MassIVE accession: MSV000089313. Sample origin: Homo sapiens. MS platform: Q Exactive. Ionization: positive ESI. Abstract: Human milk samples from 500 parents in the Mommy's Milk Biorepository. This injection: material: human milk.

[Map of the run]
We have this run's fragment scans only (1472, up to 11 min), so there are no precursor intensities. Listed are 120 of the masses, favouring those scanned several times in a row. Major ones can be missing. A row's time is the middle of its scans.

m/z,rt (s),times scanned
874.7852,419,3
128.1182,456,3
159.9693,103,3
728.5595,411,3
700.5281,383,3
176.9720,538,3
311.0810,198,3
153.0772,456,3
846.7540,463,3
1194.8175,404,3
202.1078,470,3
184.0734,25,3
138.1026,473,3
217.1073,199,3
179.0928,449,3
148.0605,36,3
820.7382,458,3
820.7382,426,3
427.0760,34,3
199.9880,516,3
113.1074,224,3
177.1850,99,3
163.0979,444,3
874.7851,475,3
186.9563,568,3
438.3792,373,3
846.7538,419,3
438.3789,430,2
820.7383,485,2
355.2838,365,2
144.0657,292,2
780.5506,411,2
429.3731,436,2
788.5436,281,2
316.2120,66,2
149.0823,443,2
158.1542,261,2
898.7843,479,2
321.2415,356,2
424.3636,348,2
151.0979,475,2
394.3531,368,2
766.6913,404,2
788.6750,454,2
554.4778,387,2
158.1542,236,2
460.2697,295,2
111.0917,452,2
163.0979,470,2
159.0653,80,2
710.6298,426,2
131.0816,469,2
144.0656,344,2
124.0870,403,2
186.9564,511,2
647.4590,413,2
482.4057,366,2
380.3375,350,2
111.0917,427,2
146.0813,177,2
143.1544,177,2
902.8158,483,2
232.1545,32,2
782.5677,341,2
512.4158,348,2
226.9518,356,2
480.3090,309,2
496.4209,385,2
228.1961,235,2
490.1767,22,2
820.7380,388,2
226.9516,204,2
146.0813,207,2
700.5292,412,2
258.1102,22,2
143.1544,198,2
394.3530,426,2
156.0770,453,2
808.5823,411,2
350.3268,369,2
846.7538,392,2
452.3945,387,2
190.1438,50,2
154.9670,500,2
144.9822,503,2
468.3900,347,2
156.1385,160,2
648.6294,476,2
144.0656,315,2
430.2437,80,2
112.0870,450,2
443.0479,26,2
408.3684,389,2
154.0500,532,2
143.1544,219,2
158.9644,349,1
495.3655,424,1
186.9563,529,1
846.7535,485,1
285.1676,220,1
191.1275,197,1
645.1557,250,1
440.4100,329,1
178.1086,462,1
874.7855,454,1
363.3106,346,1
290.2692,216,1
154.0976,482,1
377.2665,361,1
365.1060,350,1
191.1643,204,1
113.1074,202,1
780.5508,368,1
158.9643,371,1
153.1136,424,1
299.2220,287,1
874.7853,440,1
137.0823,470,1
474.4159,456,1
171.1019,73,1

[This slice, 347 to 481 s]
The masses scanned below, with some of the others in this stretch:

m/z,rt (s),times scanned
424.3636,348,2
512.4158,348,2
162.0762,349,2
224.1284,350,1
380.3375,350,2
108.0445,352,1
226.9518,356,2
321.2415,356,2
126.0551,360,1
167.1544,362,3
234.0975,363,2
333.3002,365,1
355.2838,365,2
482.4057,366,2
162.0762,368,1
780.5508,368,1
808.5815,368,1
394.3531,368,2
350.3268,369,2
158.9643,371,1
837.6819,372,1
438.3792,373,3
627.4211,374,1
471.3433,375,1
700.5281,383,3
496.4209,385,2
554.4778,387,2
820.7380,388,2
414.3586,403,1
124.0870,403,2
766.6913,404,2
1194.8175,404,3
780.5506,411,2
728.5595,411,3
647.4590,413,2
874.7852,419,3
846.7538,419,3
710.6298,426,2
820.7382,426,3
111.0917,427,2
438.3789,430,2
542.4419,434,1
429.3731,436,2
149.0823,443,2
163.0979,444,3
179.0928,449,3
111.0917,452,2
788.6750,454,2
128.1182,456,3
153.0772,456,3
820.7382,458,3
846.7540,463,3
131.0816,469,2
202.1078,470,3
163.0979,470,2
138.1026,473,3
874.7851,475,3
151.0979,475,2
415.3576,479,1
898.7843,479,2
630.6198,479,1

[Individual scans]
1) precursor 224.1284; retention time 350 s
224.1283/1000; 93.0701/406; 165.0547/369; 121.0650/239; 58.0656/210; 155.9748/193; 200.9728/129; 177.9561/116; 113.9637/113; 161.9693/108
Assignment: Ion formula C12H18NO3+; adduct and structure open. Confidence 0.98.
Annotated peaks:
- 58.0656 C3H8N+
- 93.0701 C7H9+
- 121.0650 C8H9O+
- 165.0547 C9H9O3+ (loss of C3H9N)
- 224.1283 C12H18NO3+ (precursor)

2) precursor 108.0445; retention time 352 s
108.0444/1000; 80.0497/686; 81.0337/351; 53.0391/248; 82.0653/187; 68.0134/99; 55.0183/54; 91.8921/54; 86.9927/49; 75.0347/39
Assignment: Ion formula C6H6NO+; adduct and structure open. Confidence 0.99.
Annotated peaks:
- 53.0391 C4H5+ (loss of C2HNO)
- 55.0183 C3H3O+ (loss of C3H3N)
- 68.0134 C3H2NO+ (loss of C3H4)
- 80.0497 C5H6N+ (loss of CO)
- 81.0337 C5H5O+ (loss of HCN)
- 108.0444 C6H6NO+ (precursor)
Candidates, with the chance of each:
- 3-amino-4-hydroxycyclohexa-2,5-dien-1-one, NC1=CC(=O)C=CC1O as [M+H-H2O]+, p=0.18
- Pyridine-3-carbaldehyde, O=Cc1cccnc1 as [M+H]+, p=0.05
- none of these, p=0.77

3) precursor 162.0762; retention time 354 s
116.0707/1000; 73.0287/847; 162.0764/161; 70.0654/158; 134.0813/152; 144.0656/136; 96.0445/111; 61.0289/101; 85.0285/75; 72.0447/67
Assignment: Ion formula C6H12NO4+; adduct and structure open. Confidence 1.00.
Annotated peaks:
- 61.0289 C2H5O2+
- 70.0654 C4H8N+ (loss of C2H4O4)
- 72.0447 C3H6NO+ (loss of C3H6O3)
- 73.0287 C3H5O2+ (loss of C3H7NO2)
- 85.0285 C4H5O2+ (loss of C2H7NO2)
- 96.0445 C5H6NO+
- 116.0707 C5H10NO2+ (loss of CH2O2)
- 134.0813 C5H12NO3+ (loss of CO)
- 144.0656 C6H10NO3+ (loss of H2O)
- 162.0764 C6H12NO4+ (precursor)

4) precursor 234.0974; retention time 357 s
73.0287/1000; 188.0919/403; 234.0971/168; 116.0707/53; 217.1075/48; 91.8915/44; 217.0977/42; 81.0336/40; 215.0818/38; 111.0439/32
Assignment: Ion formula C9H16NO6+; adduct and structure open. Confidence 0.99. Likely class: Carboxylic acids and derivatives.
Annotated peaks:
- 73.0287 C3H5O2+
- 81.0336 C5H5O+
- 116.0707 C5H10NO2+
- 188.0919 C8H14NO4+ (loss of CH2O2)
- 234.0971 C9H16NO6+ (precursor)
Candidates for C9H15NO6 [M+H]+, with the chance of each:
- 2-[bis(2-formyloxyethyl)amino]ethyl formate, O=COCCN(CCOC=O)CCOC=O, p=0.42
- 3-[bis(2-formyloxyethyl)amino]propanoic acid, O=COCCN(CCOC=O)CCC(=O)O, p=0.05
- 3-[bis(2-carboxyethyl)amino]propanoic acid, O=C(O)CCN(CCC(=O)O)CCC(=O)O, p=0.04
- none of these, p=0.49

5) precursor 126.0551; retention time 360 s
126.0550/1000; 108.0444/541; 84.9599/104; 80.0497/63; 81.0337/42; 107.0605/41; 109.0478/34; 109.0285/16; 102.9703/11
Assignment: Ion formula C6H8NO2+; adduct and structure open. Confidence 1.00. Likely class: Phenols.
Annotated peaks:
- 80.0497 C5H6N+ (loss of CH2O2)
- 81.0337 C5H5O+ (loss of CH3NO)
- 108.0444 C6H6NO+ (loss of H2O)
- 126.0550 C6H8NO2+ (precursor)

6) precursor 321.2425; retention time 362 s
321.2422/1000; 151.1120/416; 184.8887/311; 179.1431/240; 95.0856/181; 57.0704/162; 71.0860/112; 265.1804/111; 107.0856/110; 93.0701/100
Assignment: Ion formula C20H33O3+; adduct and structure open. Confidence 1.00.
Annotated peaks:
- 57.0704 C4H9+
- 71.0860 C5H11+
- 93.0701 C7H9+
- 95.0856 C7H11+
- 107.0856 C8H11+
- 151.1120 C10H15O+
- 179.1431 C12H19O+
- 265.1804 C16H25O3+ (loss of C4H8)
- 321.2422 C20H33O3+ (precursor)

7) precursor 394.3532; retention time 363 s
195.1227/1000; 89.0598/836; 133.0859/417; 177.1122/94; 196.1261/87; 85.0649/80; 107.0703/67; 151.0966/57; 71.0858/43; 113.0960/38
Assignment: Ion C21H48NO5+, likely [M+NH4]+ of C21H44O5; structure open. Confidence 0.98. Likely class: Organooxygen compounds.
Annotated peaks:
- 71.0858 C5H11+
- 85.0649 C5H9O+
- 107.0703 C4H11O3+
- 151.0966 C6H15O4+
- 195.1227 C8H19O5+
Candidates for C21H44O5 [M+NH4]+, with the chance of each:
- 2-[2-[2-(2-tridecoxyethoxy)ethoxy]ethoxy]ethanol, CCCCCCCCCCCCCOCCOCCOCCOCCO, p=0.13
- 2-[2-[2-(2-tridecan-7-yloxyethoxy)ethoxy]ethoxy]ethanol, CCCCCCC(CCCCCC)OCCOCCOCCOCCO, p=0.06
- CCCCCCCCCCCC(C)OCCOCCOCCOCCO (in silico), p=0.04
- none of these, p=0.77

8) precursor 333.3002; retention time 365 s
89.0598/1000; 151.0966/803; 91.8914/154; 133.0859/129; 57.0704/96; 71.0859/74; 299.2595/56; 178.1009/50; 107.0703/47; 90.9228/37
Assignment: [M+H]+ of C19H40O4; a weak lead is 2-[2-(2-tridecoxyethoxy)ethoxy]ethanol, CCCCCCCCCCCCCOCCOCCOCCO or something close to it. Confidence 0.68. Likely class: Organooxygen compounds.
Annotated peaks:
- 57.0704 C4H9+
- 71.0859 C5H11+
- 107.0703 C4H11O3+
- 151.0966 C6H15O4+

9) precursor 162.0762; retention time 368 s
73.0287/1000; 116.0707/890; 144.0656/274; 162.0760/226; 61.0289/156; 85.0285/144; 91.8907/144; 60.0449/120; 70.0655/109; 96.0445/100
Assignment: Ion formula C6H12NO4+; adduct and structure open. Confidence 1.00.
Annotated peaks:
- 60.0449 C2H6NO+
- 61.0289 C2H5O2+
- 70.0655 C4H8N+ (loss of C2H4O4)
- 73.0287 C3H5O2+ (loss of C3H7NO2)
- 85.0285 C4H5O2+ (loss of C2H7NO2)
- 96.0445 C5H6NO+
- 116.0707 C5H10NO2+ (loss of CH2O2)
- 144.0656 C6H10NO3+ (loss of H2O)
- 162.0760 C6H12NO4+ (precursor)

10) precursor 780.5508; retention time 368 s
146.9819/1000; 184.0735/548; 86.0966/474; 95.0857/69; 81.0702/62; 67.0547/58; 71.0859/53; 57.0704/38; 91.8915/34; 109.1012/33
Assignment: Tentative composition C44H79NO8P+. Confidence 0.69. Likely class: Glycerophospholipids.
Annotated peaks:
- 67.0547 C5H7+
- 71.0859 C5H11+
- 81.0702 C6H9+
- 86.0966 C5H12N+
- 95.0857 C7H11+
- 184.0735 C5H15NO4P+

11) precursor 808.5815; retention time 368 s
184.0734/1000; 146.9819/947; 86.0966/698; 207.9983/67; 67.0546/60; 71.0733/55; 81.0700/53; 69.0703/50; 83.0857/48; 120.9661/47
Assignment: Tentative composition C44H84NNaO8P+. Confidence 0.52.
Annotated peaks:
- 67.0546 C5H7+
- 69.0703 C5H9+
- 81.0700 C6H9+
- 83.0857 C6H11+
- 86.0966 C5H12N+
- 146.9819 C2H5NaO4P+
- 207.9983 C3H8NNaO6P+

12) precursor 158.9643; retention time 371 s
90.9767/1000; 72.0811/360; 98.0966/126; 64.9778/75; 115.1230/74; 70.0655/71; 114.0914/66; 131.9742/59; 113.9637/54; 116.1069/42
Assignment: Likely salt cluster ion. This scan alone may not settle the call. Confidence 0.78.

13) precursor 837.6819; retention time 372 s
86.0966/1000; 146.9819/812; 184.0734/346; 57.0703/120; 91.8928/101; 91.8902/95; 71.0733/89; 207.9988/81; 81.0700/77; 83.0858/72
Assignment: Fragments with one fitting formula: 86.0966 C5H12N+, 83.0858 C6H11+, 81.0700 C6H9+, 57.0703 C4H9+.

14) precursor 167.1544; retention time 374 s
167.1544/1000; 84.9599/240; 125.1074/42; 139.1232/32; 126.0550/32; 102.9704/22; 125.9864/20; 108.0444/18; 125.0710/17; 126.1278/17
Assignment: Tentative composition C10H19N2+. May be an in-source fragment.

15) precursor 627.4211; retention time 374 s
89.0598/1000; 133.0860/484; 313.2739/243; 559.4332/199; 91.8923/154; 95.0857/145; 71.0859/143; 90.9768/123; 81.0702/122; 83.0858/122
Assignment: Candidate ion formulas, none certain: C33H59N2O9+ 0.13. Fragments with one fitting formula: 133.0860 C6H13O3+, 95.0857 C7H11+, 89.0598 C4H9O2+, 83.0858 C6H11+, 81.0702 C6H9+, 71.0859 C5H11+. Possible markers: 133.0860 (polyethylene glycol unit), 89.0598 (polyethylene glycol unit).

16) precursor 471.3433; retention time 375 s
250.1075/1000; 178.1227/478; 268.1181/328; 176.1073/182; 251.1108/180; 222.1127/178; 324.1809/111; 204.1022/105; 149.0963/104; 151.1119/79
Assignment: Fragments with one fitting formula: 151.1119 C10H15O+, 149.0963 C10H13O+.

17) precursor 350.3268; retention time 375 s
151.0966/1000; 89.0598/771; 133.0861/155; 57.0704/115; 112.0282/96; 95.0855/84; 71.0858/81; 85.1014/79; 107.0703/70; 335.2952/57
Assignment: Appears at about the same time as scan 8, and the two masses fit one molecule, C19H40O4, as [M+H]+ there and [M+NH4]+ here. [M+NH4]+ of C19H40O4; a weak lead is 2-[2-(2-tridecoxyethoxy)ethoxy]ethanol, CCCCCCCCCCCCCOCCOCCOCCO or something close to it. Confidence 0.56. Likely class: Organooxygen compounds.
Annotated peaks:
- 57.0704 C4H9+
- 71.0858 C5H11+
- 85.1014 C6H13+
- 95.0855 C7H11+
- 107.0703 C4H11O3+
- 151.0966 C6H15O4+

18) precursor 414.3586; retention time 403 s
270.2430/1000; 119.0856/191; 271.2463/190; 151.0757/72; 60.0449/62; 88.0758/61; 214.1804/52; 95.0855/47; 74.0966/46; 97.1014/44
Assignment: Ion formula C24H48NO4+; adduct and structure open. Confidence 0.93.
Annotated peaks:
- 60.0449 C2H6NO+
- 74.0966 C4H12N+
- 88.0758 C4H10NO+
- 95.0855 C7H11+
- 97.1014 C7H13+
- 119.0856 C9H11+
- 151.0757 C9H11O2+
- 214.1804 C12H24NO2+
- 270.2430 C16H32NO2+

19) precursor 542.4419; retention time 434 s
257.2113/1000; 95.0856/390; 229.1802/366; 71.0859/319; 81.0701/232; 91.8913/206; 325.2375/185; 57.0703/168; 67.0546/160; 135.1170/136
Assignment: Ion formula C31H60NO6+; adduct and structure open. Confidence 1.00. Likely class: Glycerolipids.
Annotated peaks:
- 57.0703 C4H9+
- 67.0546 C5H7+
- 71.0859 C5H11+
- 81.0701 C6H9+
- 95.0856 C7H11+
- 135.1170 C10H15+
- 229.1802 C13H25O3+
- 257.2113 C15H29O3+
- 325.2375 C19H33O4+

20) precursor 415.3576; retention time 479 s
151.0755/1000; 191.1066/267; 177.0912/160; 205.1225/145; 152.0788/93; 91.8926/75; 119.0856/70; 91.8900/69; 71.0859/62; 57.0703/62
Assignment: Ion formula C28H47O2+; adduct and structure open. Confidence 0.99.
Annotated peaks:
- 57.0703 C4H9+
- 71.0859 C5H11+
- 119.0856 C9H11+
- 151.0755 C9H11O2+
- 177.0912 C11H13O2+
- 191.1066 C12H15O2+
- 205.1225 C13H17O2+
Candidates for C28H46O2 [M+H]+, with the chance of each:
- CC(C)=CCCC(C)CCCC(C)CCCC1(C)CCc2cc(O)c(C)c(C)c2O1, p=0.14
- CC(C)=CCCC(C)CCCC(C)CCCC1(C)CCc2c(C)c(O)cc(C)c2O1, p=0.07
- none of these, p=0.79

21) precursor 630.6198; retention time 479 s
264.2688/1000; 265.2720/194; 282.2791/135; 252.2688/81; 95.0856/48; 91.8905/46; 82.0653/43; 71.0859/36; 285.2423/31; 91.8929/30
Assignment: Level 3: Cer 18:1;O2/24:1 | C42H81NO3 | [M+H-H2O]+.
Annotated peaks:
- 82.0653 C5H8N+
- 95.0856 C7H11+
- 252.2688 C17H34N+
- 264.2688 C18H34N+
- 282.2791 C18H36NO+

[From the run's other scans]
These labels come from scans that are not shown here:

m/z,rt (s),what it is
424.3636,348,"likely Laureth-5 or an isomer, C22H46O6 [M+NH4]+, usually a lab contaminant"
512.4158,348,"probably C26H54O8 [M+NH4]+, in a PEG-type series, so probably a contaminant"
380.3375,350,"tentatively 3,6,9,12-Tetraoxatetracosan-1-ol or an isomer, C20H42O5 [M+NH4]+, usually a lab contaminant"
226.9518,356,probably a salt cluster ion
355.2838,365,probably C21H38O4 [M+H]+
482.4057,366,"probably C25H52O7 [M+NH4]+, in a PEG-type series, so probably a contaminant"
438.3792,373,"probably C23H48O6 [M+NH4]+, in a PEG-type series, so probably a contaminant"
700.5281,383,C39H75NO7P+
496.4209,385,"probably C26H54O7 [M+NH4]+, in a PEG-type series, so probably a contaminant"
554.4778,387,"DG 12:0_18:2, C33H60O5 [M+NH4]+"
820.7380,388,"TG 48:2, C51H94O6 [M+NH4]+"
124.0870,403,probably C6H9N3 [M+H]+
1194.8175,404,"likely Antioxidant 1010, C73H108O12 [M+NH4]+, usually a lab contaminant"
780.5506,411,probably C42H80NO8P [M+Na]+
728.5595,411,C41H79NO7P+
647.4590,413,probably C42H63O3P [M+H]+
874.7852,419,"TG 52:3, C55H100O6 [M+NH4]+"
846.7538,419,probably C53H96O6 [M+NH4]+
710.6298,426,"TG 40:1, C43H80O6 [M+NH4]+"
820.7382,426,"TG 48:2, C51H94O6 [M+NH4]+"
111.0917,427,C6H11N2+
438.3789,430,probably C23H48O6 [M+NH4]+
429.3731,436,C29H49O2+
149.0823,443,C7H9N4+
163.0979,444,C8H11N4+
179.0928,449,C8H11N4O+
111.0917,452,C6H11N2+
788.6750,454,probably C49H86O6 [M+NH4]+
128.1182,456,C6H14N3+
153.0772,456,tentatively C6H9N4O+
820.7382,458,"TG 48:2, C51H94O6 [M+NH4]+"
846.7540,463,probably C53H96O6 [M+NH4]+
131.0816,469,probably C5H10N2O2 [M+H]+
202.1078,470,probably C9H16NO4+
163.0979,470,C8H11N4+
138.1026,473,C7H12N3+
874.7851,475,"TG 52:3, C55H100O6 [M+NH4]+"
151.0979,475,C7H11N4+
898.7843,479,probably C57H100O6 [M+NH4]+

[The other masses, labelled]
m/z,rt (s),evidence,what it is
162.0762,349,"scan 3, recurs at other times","C6H12NO4+ (perhaps background, or a peak's tail)"
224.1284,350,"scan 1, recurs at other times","C12H18NO3+ (perhaps background, or a peak's tail)"
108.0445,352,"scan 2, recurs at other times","C6H6NO+ (perhaps background, or a peak's tail)"
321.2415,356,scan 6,C20H33O3+
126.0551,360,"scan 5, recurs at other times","C6H8NO2+ (perhaps background, or a peak's tail)"
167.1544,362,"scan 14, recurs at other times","tentatively C10H19N2+ (perhaps background, or a peak's tail)"
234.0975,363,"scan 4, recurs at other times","C9H16NO6+ (perhaps background, or a peak's tail)"
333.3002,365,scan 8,"tentatively 2-[2-(2-tridecoxyethoxy)ethoxy]ethanol or an isomer, C19H40O4 [M+H]+, usually a lab contaminant"
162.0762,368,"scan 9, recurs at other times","C6H12NO4+ (perhaps background, or a peak's tail)"
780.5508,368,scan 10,tentatively C44H79NO8P+
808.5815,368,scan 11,tentatively C44H84NNaO8P+
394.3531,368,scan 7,"probably C21H44O5 [M+NH4]+, in a PEG-type series, so probably a contaminant"
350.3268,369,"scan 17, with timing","probably [M+NH4]+ of the molecule that gives 333.3002 (tentatively 2-[2-(2-tridecoxyethoxy)ethoxy]ethanol or an isomer), usually a lab contaminant"
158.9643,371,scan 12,probably a salt cluster ion
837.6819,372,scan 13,unknown
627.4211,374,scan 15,unknown
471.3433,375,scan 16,unknown
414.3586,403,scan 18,C24H48NO4+
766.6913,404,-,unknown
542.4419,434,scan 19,C31H60NO6+
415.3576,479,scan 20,C28H47O2+
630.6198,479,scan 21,"Cer 18:1;O2/24:1, C42H81NO3 [M+H-H2O]+"

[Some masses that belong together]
- At 365 s, 2 masses probably come from one molecule, tentatively 2-[2-(2-tridecoxyethoxy)ethoxy]ethanol or an isomer (C19H40O4), usually a lab contaminant: 333.3002 [M+H]+ and 350.3268 [M+NH4]+.